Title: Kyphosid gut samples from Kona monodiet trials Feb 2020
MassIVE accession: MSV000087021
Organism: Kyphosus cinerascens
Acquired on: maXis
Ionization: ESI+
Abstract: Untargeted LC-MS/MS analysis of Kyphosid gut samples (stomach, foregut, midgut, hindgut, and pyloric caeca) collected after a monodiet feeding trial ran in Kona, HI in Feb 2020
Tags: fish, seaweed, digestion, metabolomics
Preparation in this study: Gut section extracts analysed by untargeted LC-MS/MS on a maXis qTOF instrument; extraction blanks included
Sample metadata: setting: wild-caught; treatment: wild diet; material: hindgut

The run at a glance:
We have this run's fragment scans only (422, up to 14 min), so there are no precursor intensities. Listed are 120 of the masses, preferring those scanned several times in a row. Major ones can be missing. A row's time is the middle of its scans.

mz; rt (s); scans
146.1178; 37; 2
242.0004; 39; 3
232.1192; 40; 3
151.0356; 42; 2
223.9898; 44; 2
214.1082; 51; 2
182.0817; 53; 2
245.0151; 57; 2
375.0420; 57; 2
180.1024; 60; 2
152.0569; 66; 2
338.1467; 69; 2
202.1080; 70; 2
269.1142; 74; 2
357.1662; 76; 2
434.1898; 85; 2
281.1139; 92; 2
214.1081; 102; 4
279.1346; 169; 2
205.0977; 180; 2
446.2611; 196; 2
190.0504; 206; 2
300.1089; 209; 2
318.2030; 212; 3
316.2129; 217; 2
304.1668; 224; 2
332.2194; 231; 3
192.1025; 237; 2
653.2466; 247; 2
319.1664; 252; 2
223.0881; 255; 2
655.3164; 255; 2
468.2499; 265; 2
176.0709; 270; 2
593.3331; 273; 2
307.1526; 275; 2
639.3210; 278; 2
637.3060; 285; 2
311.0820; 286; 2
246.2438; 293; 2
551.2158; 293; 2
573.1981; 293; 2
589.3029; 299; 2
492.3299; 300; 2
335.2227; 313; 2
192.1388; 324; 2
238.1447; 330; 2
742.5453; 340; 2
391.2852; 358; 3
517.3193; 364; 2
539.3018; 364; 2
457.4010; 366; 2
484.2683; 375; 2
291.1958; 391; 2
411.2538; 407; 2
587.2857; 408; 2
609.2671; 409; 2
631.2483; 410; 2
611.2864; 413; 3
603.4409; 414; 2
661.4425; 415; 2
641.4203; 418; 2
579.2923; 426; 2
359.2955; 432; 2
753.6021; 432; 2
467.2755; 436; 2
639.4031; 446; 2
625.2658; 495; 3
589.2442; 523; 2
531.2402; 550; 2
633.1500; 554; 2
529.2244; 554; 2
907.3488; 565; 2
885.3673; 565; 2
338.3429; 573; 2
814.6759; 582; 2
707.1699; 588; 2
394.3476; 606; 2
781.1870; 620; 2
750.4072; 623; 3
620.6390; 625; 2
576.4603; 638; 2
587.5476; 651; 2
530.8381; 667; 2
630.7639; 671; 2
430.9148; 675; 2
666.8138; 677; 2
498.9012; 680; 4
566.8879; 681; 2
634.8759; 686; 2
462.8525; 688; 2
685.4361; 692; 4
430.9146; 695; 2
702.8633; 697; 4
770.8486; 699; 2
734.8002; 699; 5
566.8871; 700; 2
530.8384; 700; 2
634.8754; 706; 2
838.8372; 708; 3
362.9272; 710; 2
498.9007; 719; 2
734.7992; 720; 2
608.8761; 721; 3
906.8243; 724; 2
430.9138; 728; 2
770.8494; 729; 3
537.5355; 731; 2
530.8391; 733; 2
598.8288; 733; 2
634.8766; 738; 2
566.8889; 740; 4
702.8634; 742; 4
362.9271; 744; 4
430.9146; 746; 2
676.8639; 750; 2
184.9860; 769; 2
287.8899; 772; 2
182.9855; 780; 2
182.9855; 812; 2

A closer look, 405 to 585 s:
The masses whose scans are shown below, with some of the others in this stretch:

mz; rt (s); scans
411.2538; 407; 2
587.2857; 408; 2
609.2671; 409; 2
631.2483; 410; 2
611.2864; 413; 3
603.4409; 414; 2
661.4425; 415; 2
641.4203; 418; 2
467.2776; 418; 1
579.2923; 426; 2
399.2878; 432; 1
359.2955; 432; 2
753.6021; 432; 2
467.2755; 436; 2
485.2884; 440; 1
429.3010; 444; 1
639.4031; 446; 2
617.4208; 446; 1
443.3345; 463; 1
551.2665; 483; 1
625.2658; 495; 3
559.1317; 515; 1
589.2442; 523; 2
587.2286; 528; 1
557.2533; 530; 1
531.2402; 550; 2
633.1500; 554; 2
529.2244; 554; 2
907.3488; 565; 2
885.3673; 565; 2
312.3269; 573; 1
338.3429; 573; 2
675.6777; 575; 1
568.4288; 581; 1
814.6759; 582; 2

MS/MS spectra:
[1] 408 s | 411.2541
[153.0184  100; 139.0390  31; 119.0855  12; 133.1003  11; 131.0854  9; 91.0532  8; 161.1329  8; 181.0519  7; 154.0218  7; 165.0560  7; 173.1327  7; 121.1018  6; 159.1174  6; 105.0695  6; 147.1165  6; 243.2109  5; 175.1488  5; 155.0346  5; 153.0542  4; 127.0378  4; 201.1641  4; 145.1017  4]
[M+H]+ of C26H34O4; a weak lead is CCC=CCC=CCC=CCC=CCC=CCCCC(=O)c1c(O)cc(O)cc1O or something close to it. Estimated probability 0.52.
Chance of each structure: CCC=CCC=CCC=CCC=CCC=CCCCC(=O)c1c(O)cc(O)cc1O as [M+H]+, p=0.37 | CCCC(O)CC=CCC=CCC=CCC=CCCCC(=O)c1c(O)cc(O)cc1O as [M+H-H2O]+, p=0.03 | something else, p=0.60
Annotated peaks: 91.0532 C7H7+ | 105.0695 C8H9+ | 119.0855 C9H11+ | 121.1018 C9H13+ | 131.0854 C10H11+ | 133.1003 C10H13+ | 139.0390 C7H7O3+ | 145.1017 C11H13+ | 147.1165 C11H15+ | 153.0184 C7H5O4+ | 153.0542 C8H9O3+ | 155.0346 C7H7O4+ | 159.1174 C12H15+ | 161.1329 C12H17+ | 173.1327 C13H17+ | 175.1488 C13H19+ | 201.1641 C15H21+ | 243.2109 C18H27+

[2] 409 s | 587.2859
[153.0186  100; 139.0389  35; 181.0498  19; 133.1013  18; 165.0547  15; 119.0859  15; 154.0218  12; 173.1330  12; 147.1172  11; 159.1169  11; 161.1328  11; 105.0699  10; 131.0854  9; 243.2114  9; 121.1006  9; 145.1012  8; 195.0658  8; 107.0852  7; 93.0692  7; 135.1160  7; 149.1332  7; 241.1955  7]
Ion formula C32H43O10+; adduct and structure open. Estimated probability 0.92.
Annotated peaks: 93.0692 C7H9+ | 105.0699 C8H9+ | 107.0852 C8H11+ | 119.0859 C9H11+ | 121.1006 C9H13+ | 131.0854 C10H11+ | 133.1013 C10H13+ | 135.1160 C10H15+ | 139.0389 C7H7O3+ | 145.1012 C11H13+ | 147.1172 C11H15+ | 149.1332 C11H17+ | 153.0186 C7H5O4+ | 159.1169 C12H15+ | 161.1328 C12H17+ | 165.0547 C9H9O3+ | 173.1330 C13H17+ | 181.0498 C9H9O4+ | 195.0658 C10H11O4+ | 241.1955 C18H25+ | 243.2114 C18H27+

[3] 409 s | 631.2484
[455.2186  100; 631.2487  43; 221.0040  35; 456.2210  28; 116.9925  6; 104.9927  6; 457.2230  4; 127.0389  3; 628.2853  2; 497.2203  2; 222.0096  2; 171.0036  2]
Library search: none. Formula candidates: C29H40N2NaO12+, score 0.13.

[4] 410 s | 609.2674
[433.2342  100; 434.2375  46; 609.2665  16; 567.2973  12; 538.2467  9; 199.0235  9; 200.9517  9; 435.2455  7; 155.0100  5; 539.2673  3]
Likely formula C32H42O10 ([M+Na]+, ion C32H42NaO10+). This scan alone may not settle the call. Estimated probability 0.82.
Annotated peaks: 199.0235 C8H7O6+ | 433.2342 C26H34NaO4+ | 609.2665 C32H42NaO10+ (precursor)

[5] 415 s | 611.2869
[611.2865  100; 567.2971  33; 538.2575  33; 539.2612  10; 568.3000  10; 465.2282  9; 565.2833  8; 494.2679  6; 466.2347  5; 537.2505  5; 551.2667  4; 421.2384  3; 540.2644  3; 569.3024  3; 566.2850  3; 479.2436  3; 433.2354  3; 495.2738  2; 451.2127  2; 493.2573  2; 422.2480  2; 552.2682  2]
Likely formula C35H38N4O6 ([M+H]+, ion C35H39N4O6+). Estimated probability 0.96. Likely class: Tetrapyrroles and derivatives.
Annotated peaks: 422.2480 C30H32NO+ | 465.2282 C29H29N4O2+ | 479.2436 C30H31N4O2+ | 494.2679 C33H36NO3+ | 538.2575 C34H36NO5+ (CH3N3O lost) | 567.2971 C34H39N4O4+ (CO2 lost) | 611.2865 C35H39N4O6+ (precursor)

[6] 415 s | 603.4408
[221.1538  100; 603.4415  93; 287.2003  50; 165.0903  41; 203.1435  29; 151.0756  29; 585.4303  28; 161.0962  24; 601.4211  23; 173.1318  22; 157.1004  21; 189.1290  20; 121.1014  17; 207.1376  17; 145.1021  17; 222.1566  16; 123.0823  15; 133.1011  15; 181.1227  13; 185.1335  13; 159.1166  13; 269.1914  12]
Ion formula probably C40H59O4+. Estimated probability 0.89. Likely class: Prenol lipids.
Annotated peaks: 121.1014 C9H13+ | 133.1011 C10H13+ | 151.0756 C9H11O2+ | 157.1004 C12H13+ | 159.1166 C12H15+ | 161.0962 C11H13O+ | 165.0903 C10H13O2+ | 173.1318 C13H17+ | 181.1227 C11H17O2+ | 203.1435 C14H19O+ | 207.1376 C13H19O2+ | 221.1538 C14H21O2+ | 287.2003 C19H27O2+ | 585.4303 C40H57O3+ (H2O lost) | 603.4415 C40H59O4+ (precursor)

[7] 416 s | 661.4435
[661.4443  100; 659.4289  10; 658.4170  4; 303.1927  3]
Ion formula probably C40H62NaO6+. This scan alone may not settle the call.

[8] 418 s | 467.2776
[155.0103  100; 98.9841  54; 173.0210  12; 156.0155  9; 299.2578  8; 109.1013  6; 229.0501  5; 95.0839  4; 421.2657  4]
Likely formula C22H43O8P ([M+H]+, ion C22H44O8P+). Estimated probability 0.92. Likely class: Glycerophospholipids.
Annotated peaks: 98.9841 H4O4P+ | 109.1013 C8H13+ | 155.0103 C3H8O5P+ | 173.0210 C3H10O6P+ | 299.2578 C18H35O3+

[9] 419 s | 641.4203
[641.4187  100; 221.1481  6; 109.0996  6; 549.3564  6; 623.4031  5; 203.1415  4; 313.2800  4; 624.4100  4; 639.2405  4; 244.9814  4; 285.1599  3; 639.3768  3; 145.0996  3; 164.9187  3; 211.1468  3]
Ion formula C42H57O5+; adduct and structure open. This scan alone may not settle the call.

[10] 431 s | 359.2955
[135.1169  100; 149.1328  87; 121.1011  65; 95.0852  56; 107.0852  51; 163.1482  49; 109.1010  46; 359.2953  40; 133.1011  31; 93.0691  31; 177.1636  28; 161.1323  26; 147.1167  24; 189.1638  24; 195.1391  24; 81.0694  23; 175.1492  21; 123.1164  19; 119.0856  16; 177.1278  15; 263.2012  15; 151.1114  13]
Ion formula C24H39O2+; adduct and structure open. Estimated probability 1.00. Likely class: Steroids and steroid derivatives.
Annotated peaks: 81.0694 C6H9+ | 93.0691 C7H9+ | 95.0852 C7H11+ | 107.0852 C8H11+ | 109.1010 C8H13+ | 119.0856 C9H11+ | 121.1011 C9H13+ | 123.1164 C9H15+ | 133.1011 C10H13+ | 135.1169 C10H15+ | 147.1167 C11H15+ | 149.1328 C11H17+ | 151.1114 C10H15O+ | 161.1323 C12H17+ | 163.1482 C12H19+ | 177.1278 C12H17O+ | 177.1636 C13H21+ | 189.1638 C14H21+ | 263.2012 C17H27O2+ (C7H12 lost) | 359.2953 C24H39O2+ (precursor)

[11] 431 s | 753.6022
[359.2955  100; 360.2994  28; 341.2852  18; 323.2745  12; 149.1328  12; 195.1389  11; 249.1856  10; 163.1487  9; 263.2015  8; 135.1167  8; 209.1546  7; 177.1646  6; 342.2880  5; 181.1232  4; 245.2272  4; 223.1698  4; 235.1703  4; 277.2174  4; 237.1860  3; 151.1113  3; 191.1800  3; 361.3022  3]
Ion formula C48H81O6+; adduct and structure open. Estimated probability 1.00. Likely class: Steroids and steroid derivatives.
Annotated peaks: 135.1167 C10H15+ | 149.1328 C11H17+ | 163.1487 C12H19+ | 223.1698 C14H23O2+ | 249.1856 C16H25O2+ | 359.2955 C24H39O2+

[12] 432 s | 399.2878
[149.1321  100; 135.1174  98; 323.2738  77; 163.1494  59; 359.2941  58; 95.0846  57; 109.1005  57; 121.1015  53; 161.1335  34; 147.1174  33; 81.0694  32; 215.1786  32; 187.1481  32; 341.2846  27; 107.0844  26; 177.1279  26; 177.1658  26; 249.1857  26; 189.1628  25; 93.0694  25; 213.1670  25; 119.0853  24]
Level 2: Lithocholic acid | C24H40O3 | [M+Na]+ | CC(CCC(=O)O)C1CCC2C3CCC4CC(O)CCC4(C)C3CCC12C. Belongs to Steroids and steroid derivatives.
Annotated peaks: 95.0846 C7H11+ | 109.1005 C8H13+ | 119.0853 C9H11+ | 121.1015 C9H13+ | 135.1174 C10H15+ | 147.1174 C11H15+ | 149.1321 C11H17+ | 177.1279 C12H17O+ | 187.1481 C14H19+ | 189.1628 C14H21+ | 215.1786 C16H23+ | 249.1857 C16H25O2+ | 323.2738 C24H35+ | 341.2846 C24H37O+ | 359.2941 C24H39O2+ (HNaO lost)

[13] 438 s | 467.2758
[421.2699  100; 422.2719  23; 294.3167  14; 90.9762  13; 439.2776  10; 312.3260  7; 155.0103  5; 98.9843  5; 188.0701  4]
Ion formula probably C22H44O8P+. This scan alone may not settle the call. Estimated probability 0.67.
Annotated peaks: 98.9843 H4O4P+ | 155.0103 C3H8O5P+ | 421.2699 C21H42O6P+ (CH2O2 lost)

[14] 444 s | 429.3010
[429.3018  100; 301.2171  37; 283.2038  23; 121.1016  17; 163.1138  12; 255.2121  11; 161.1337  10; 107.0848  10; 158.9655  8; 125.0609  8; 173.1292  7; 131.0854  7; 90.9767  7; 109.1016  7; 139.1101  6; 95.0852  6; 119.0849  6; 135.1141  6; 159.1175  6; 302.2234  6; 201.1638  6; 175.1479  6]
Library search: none. No formula scored well. Low-mass fragments fit 131.0854 C10H11+, 121.1016 C9H13+, 119.0849 C9H11+, 109.1016 C8H13+, 107.0848 C8H11+, 95.0852 C7H11+.

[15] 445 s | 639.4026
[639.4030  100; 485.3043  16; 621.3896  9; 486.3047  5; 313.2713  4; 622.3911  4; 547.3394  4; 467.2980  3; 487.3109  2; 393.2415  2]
Likely formula C40H56O5 ([M+Na]+, ion C40H56NaO5+). Estimated probability 0.87. Likely class: Prenol lipids.
Chance of each structure for C40H56O5 [M+Na]+: Fucoxanthinol, CC(C=C=C1C(C)(C)CC(O)CC1(C)O)=CC=CC(C)=CC=CC=C(C)C=CC=C(C)C(=O)CC12OC1(C)CC(O)CC2(C)C, p=0.18 | Allenicmytiloxanthin, CC(C=C=C1C(C)(C)CC(O)CC1(C)O)=CC=CC(C)=CC=CC=C(C)C=CC=C(C)C(O)=CC(=O)C1(C)CC(O)CC1(C)C, p=0.04 | something else, p=0.78
Annotated peaks: 393.2415 C26H33O3+ | 485.3043 C33H41O3+ | 621.3896 C40H54NaO4+ (H2O lost) | 639.4030 C40H56NaO5+ (precursor)

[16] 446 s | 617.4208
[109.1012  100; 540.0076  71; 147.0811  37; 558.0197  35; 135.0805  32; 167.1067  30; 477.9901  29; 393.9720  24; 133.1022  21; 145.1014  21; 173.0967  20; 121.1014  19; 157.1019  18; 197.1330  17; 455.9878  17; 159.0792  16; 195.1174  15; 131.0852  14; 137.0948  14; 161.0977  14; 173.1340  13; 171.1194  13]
Comes out with scan 15, and the two masses fit one molecule, C40H56O5, as [M+Na]+ there and [M+H]+ here. The ion is then C40H57O5+.
Chance of each structure for C40H56O5 [M+H]+: Fucoxanthinol, CC(C=C=C1C(C)(C)CC(O)CC1(C)O)=CC=CC(C)=CC=CC=C(C)C=CC=C(C)C(=O)CC12OC1(C)CC(O)CC2(C)C, p=0.30 | CC(C=CC=C(C#CC1C(C)=CC(O)CC1(C)C)CO)=CC=CC=C(C)C=CC=C(C)C(=O)CC1C(C)(C)CC(O)CC1(C)O, p=0.11 | Allenicmytiloxanthin, CC(C=C=C1C(C)(C)CC(O)CC1(C)O)=CC=CC(C)=CC=CC=C(C)C=CC=C(C)C(O)=CC(=O)C1(C)CC(O)CC1(C)C, p=0.05 | CC(C=CC=C(C)C=CC12OC1(C)CC(O)CC2(C)C)=CC=CC=C(C)C=CC=C(C=C=C1C(C)(C)CC(O)CC1(C)O)CO, p=0.04 | CC(C=CC=C(C)C=CC1C(C)(C)CC(O)CC1(C)O)=CC=CC=C(C)C=CC=C(C)C(=O)CC1(O)C(C)=CC(=O)CC1(C)C, p=0.03 | something else, p=0.47
Annotated peaks: 109.1012 C8H13+ | 121.1014 C9H13+ | 131.0852 C10H11+ | 135.0805 C9H11O+ | 145.1014 C11H13+ | 147.0811 C10H11O+ | 157.1019 C12H13+ | 167.1067 C10H15O2+ | 173.0967 C12H13O+ | 195.1174 C15H15+ | 197.1330 C15H17+

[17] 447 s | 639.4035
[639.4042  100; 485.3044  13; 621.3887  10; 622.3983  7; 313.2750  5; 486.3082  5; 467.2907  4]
Likely formula C40H56O5 ([M+Na]+, ion C40H56NaO5+). Estimated probability 0.95. Likely class: Prenol lipids.
Chance of each structure for C40H56O5 [M+Na]+: Fucoxanthinol, CC(C=C=C1C(C)(C)CC(O)CC1(C)O)=CC=CC(C)=CC=CC=C(C)C=CC=C(C)C(=O)CC12OC1(C)CC(O)CC2(C)C, p=0.29 | Allenicmytiloxanthin, CC(C=C=C1C(C)(C)CC(O)CC1(C)O)=CC=CC(C)=CC=CC=C(C)C=CC=C(C)C(O)=CC(=O)C1(C)CC(O)CC1(C)C, p=0.03 | something else, p=0.68
Annotated peaks: 467.2907 C31H40NaO2+ | 485.3044 C33H41O3+ | 621.3887 C40H54NaO4+ (H2O lost) | 622.3983 C40H55NaO4+• | 639.4042 C40H56NaO5+ (precursor)

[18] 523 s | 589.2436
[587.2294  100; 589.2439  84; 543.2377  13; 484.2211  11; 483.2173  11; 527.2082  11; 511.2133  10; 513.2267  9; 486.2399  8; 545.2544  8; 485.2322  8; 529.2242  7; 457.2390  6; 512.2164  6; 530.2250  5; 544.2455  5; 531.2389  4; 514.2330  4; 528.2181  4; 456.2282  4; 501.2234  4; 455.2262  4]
Ion formula probably C35H33N4O5+.

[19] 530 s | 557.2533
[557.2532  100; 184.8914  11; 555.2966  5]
Ion formula probably C32H38NaO7+. This scan alone may not settle the call.

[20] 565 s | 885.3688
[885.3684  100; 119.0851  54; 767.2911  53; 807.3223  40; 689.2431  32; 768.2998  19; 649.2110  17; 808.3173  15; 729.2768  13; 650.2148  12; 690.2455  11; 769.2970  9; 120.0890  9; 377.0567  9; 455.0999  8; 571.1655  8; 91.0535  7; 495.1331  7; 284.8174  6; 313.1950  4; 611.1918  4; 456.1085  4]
[M+H]+ of C53H58O8P2; best candidate, uncertain: CC(C)(c1ccccc1)c1ccc(OP2(=O)OCC3(CO2)COP(=O)(Oc2ccc(C(C)(C)c4ccccc4)cc2C(C)(C)c2ccccc2)OC3)c(C(C)(C)c2ccccc2)c1. Estimated probability 0.55.
Chance of each structure for C53H58O8P2 [M+H]+: CC(C)(c1ccccc1)c1ccc(OP2(=O)OCC3(CO2)COP(=O)(Oc2ccc(C(C)(C)c4ccccc4)cc2C(C)(C)c2ccccc2)OC3)c(C(C)(C)c2ccccc2)c1, p=0.55 | something else, p=0.45
Annotated peaks: 91.0535 C7H7+ | 119.0851 C9H11+ | 313.1950 C24H25+ | 377.0567 C21H14O5P+ | 611.1918 C39H33O3P2+ | 650.2148 C42H36O3P2+• | 807.3223 C47H53O8P2+ (C6H6 lost) | 885.3684 C53H59O8P2+ (precursor)

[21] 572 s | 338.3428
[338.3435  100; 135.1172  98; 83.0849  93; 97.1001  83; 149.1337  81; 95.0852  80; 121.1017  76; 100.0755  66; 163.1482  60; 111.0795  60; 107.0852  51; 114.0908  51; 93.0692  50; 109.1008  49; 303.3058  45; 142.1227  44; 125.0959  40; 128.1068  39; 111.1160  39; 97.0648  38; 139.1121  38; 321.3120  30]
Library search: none. No formula scored well. Low-mass fragments fit 142.1227 C8H16NO+, 139.1121 C9H15O+, 135.1172 C10H15+, 128.1068 C7H14NO+, 125.0959 C8H13O+, 121.1017 C9H13+, 109.1008 C8H13+, 107.0852 C8H11+, 100.0755 C5H10NO+, 97.0648 C6H9O+, 95.0852 C7H11+, 93.0692 C7H9+, 83.0849 C6H11+.

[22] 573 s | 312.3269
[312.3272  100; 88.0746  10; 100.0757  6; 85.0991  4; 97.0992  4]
Ion formula probably C20H42NO+. Estimated probability 0.64.
Chance of each structure for C20H41NO [M+H]+: 4-hexadecylmorpholine, CCCCCCCCCCCCCCCCN1CCOCC1, p=0.22 | Icosanamide, CCCCCCCCCCCCCCCCCCCC(N)=O, p=0.04 | something else, p=0.74
Annotated peaks: 88.0746 C4H10NO+ | 100.0757 C5H10NO+ | 312.3272 C20H42NO+ (precursor)

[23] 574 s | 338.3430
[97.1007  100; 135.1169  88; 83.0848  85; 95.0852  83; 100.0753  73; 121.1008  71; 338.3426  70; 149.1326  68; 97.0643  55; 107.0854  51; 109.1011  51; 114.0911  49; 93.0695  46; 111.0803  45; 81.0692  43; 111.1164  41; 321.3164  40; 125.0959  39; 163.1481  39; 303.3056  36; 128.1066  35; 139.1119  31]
Ion formula C22H44NO+; adduct and structure open. Estimated probability 1.00. Likely class: Fatty Acyls.
Annotated peaks: 81.0692 C6H9+ | 83.0848 C6H11+ | 93.0695 C7H9+ | 95.0852 C7H11+ | 97.0643 C6H9O+ | 97.1007 C7H13+ | 100.0753 C5H10NO+ | 107.0854 C8H11+ | 109.1011 C8H13+ | 111.0803 C7H11O+ | 111.1164 C8H15+ | 114.0911 C6H12NO+ | 121.1008 C9H13+ | 125.0959 C8H13O+ | 128.1066 C7H14NO+ | 135.1169 C10H15+ | 139.1119 C9H15O+ | 149.1326 C11H17+ | 163.1481 C12H19+ | 303.3056 C22H39+ (H2O + NH3 lost) | 338.3426 C22H44NO+ (precursor)

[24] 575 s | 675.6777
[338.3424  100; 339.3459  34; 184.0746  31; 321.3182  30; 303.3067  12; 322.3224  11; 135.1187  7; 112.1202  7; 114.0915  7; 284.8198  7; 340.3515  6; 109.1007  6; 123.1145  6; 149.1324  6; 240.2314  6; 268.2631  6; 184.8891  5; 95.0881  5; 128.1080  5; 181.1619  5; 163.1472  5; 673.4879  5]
The ion at 338.3424 would be the monomer if this is a proton-bound dimer. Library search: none. No formula scored well. Low-mass fragments fit 149.1324 C11H17+, 114.0915 C6H12NO+, 109.1007 C8H13+.

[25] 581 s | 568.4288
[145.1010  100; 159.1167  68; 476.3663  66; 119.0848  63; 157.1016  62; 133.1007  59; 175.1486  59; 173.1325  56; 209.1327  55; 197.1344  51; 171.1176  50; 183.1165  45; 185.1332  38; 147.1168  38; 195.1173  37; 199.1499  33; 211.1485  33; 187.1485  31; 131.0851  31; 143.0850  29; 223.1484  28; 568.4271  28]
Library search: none. No formula scored well. Low-mass fragments fit 173.1325 C13H17+, 159.1167 C12H15+, 157.1016 C12H13+, 147.1168 C11H15+, 145.1010 C11H13+, 143.0850 C11H11+, 133.1007 C10H13+, 131.0851 C10H11+, 119.0848 C9H11+.

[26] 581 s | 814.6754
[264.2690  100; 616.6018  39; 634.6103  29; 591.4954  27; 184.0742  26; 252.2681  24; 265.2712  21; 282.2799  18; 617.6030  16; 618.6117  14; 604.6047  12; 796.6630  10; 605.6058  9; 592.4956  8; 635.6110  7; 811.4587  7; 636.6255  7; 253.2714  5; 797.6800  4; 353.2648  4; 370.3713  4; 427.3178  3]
Likely formula C47H91NO9 ([M+H]+, ion C47H92NO9+). Estimated probability 0.97. Likely class: Sphingolipids.
Annotated peaks: 252.2681 C17H34N+ | 264.2690 C18H34N+ | 282.2799 C18H36NO+ | 604.6047 C40H78NO2+ | 616.6018 C41H78NO2+ | 618.6117 C45H78+• | 634.6103 C41H80NO3+ | 636.6255 C41H82NO3+ | 796.6630 C47H90NO8+ (H2O lost)

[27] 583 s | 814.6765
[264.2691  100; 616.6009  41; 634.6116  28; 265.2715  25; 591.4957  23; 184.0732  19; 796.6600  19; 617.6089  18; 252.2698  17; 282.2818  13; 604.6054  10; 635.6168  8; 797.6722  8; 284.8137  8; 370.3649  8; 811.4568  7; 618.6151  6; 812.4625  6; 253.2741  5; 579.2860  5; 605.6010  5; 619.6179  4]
Likely the lipid HexCer 41:1;O3 (C47H91NO9, [M+H]+). This scan alone may not settle the call. Estimated probability 0.90.
Annotated peaks: 264.2691 C18H34N+ | 605.6010 C44H77+ | 616.6009 C41H78NO2+ | 619.6179 C45H79+ | 634.6116 C41H80NO3+

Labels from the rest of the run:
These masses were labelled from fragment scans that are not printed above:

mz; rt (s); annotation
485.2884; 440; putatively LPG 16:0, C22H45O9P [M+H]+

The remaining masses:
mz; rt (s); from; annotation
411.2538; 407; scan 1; tentatively CCC=CCC=CCC=CCC=CCC=CCCCC(=O)c1c(O)cc(O)cc1O or an isomer, C26H34O4 [M+H]+
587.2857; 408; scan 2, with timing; probably [M+H]+ of the molecule that gives 609.2671 (C32H42O10)
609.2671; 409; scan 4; probably C32H42O10 [M+Na]+
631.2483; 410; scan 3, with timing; probably [M+2Na-H]+ of the molecule that gives 609.2671 (C32H42O10)
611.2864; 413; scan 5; probably C35H38N4O6 [M+H]+
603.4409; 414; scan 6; tentatively C40H59O4+
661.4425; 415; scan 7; tentatively C40H62NaO6+
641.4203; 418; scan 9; probably C42H57O5+
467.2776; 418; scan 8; probably C22H43O8P [M+H]+
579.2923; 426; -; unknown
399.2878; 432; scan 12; putatively Lithocholic acid, C24H40O3 [M+Na]+
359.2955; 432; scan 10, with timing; probably [M+H-H2O]+ of the molecule that gives 399.2878 (putatively Lithocholic acid)
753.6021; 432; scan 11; C48H81O6+
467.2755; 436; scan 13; tentatively C22H44O8P+
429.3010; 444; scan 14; unknown
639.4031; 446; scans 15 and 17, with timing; probably [M+Na]+ of the molecule that gives 617.4208 (C40H56O5)
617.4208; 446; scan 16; probably C40H56O5 [M+H]+
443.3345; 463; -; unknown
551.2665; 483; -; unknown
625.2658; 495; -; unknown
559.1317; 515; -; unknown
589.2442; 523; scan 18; tentatively C35H33N4O5+
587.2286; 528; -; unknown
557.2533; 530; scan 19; tentatively C32H38NaO7+
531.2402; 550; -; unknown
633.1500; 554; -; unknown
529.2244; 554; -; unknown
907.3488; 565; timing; probably [M+Na]+ of the molecule that gives 885.3673 (C53H58O8P2), usually a lab contaminant
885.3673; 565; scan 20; tentatively CC(C)(c1ccccc1)c1ccc(OP2(=O)OCC3(CO2)COP(=O)(Oc2ccc(C(C)(C)c4ccccc4)cc2C(C)(C)c2ccccc2)OC3)c(C(C)(C)c2ccccc2)c1, C53H58O8P2 [M+H]+, usually a lab contaminant
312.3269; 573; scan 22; tentatively C20H42NO+
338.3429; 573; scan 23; C22H44NO+
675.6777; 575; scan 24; unknown
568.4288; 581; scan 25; unknown
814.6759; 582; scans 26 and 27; likely HexCer 41:1;O3, C47H91NO9 [M+H]+

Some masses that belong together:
- At 409 s, 3 masses probably come from one molecule, C32H42O10: 609.2671 [M+Na]+, 587.2857 [M+H]+ and 631.2483 [M+2Na-H]+.
- At 432 s, 2 masses probably come from one molecule, putatively Lithocholic acid (C24H40O3): 399.2878 [M+Na]+ and 359.2955 [M+H-H2O]+.
- At 446 s, 2 masses probably come from one molecule, C40H56O5: 617.4208 [M+H]+ and 639.4031 [M+Na]+.
- At 565 s, 2 masses probably come from one molecule, tentatively CC(C)(c1ccccc1)c1ccc(OP2(=O)OCC3(CO2)COP(=O)(Oc2ccc(C(C)(C)c4ccccc4)cc2C(C)(C)c2ccccc2)OC3)c(C(C)(C)c2ccccc2)c1 (C53H58O8P2), usually a lab contaminant: 885.3673 [M+H]+ and 907.3488 [M+Na]+.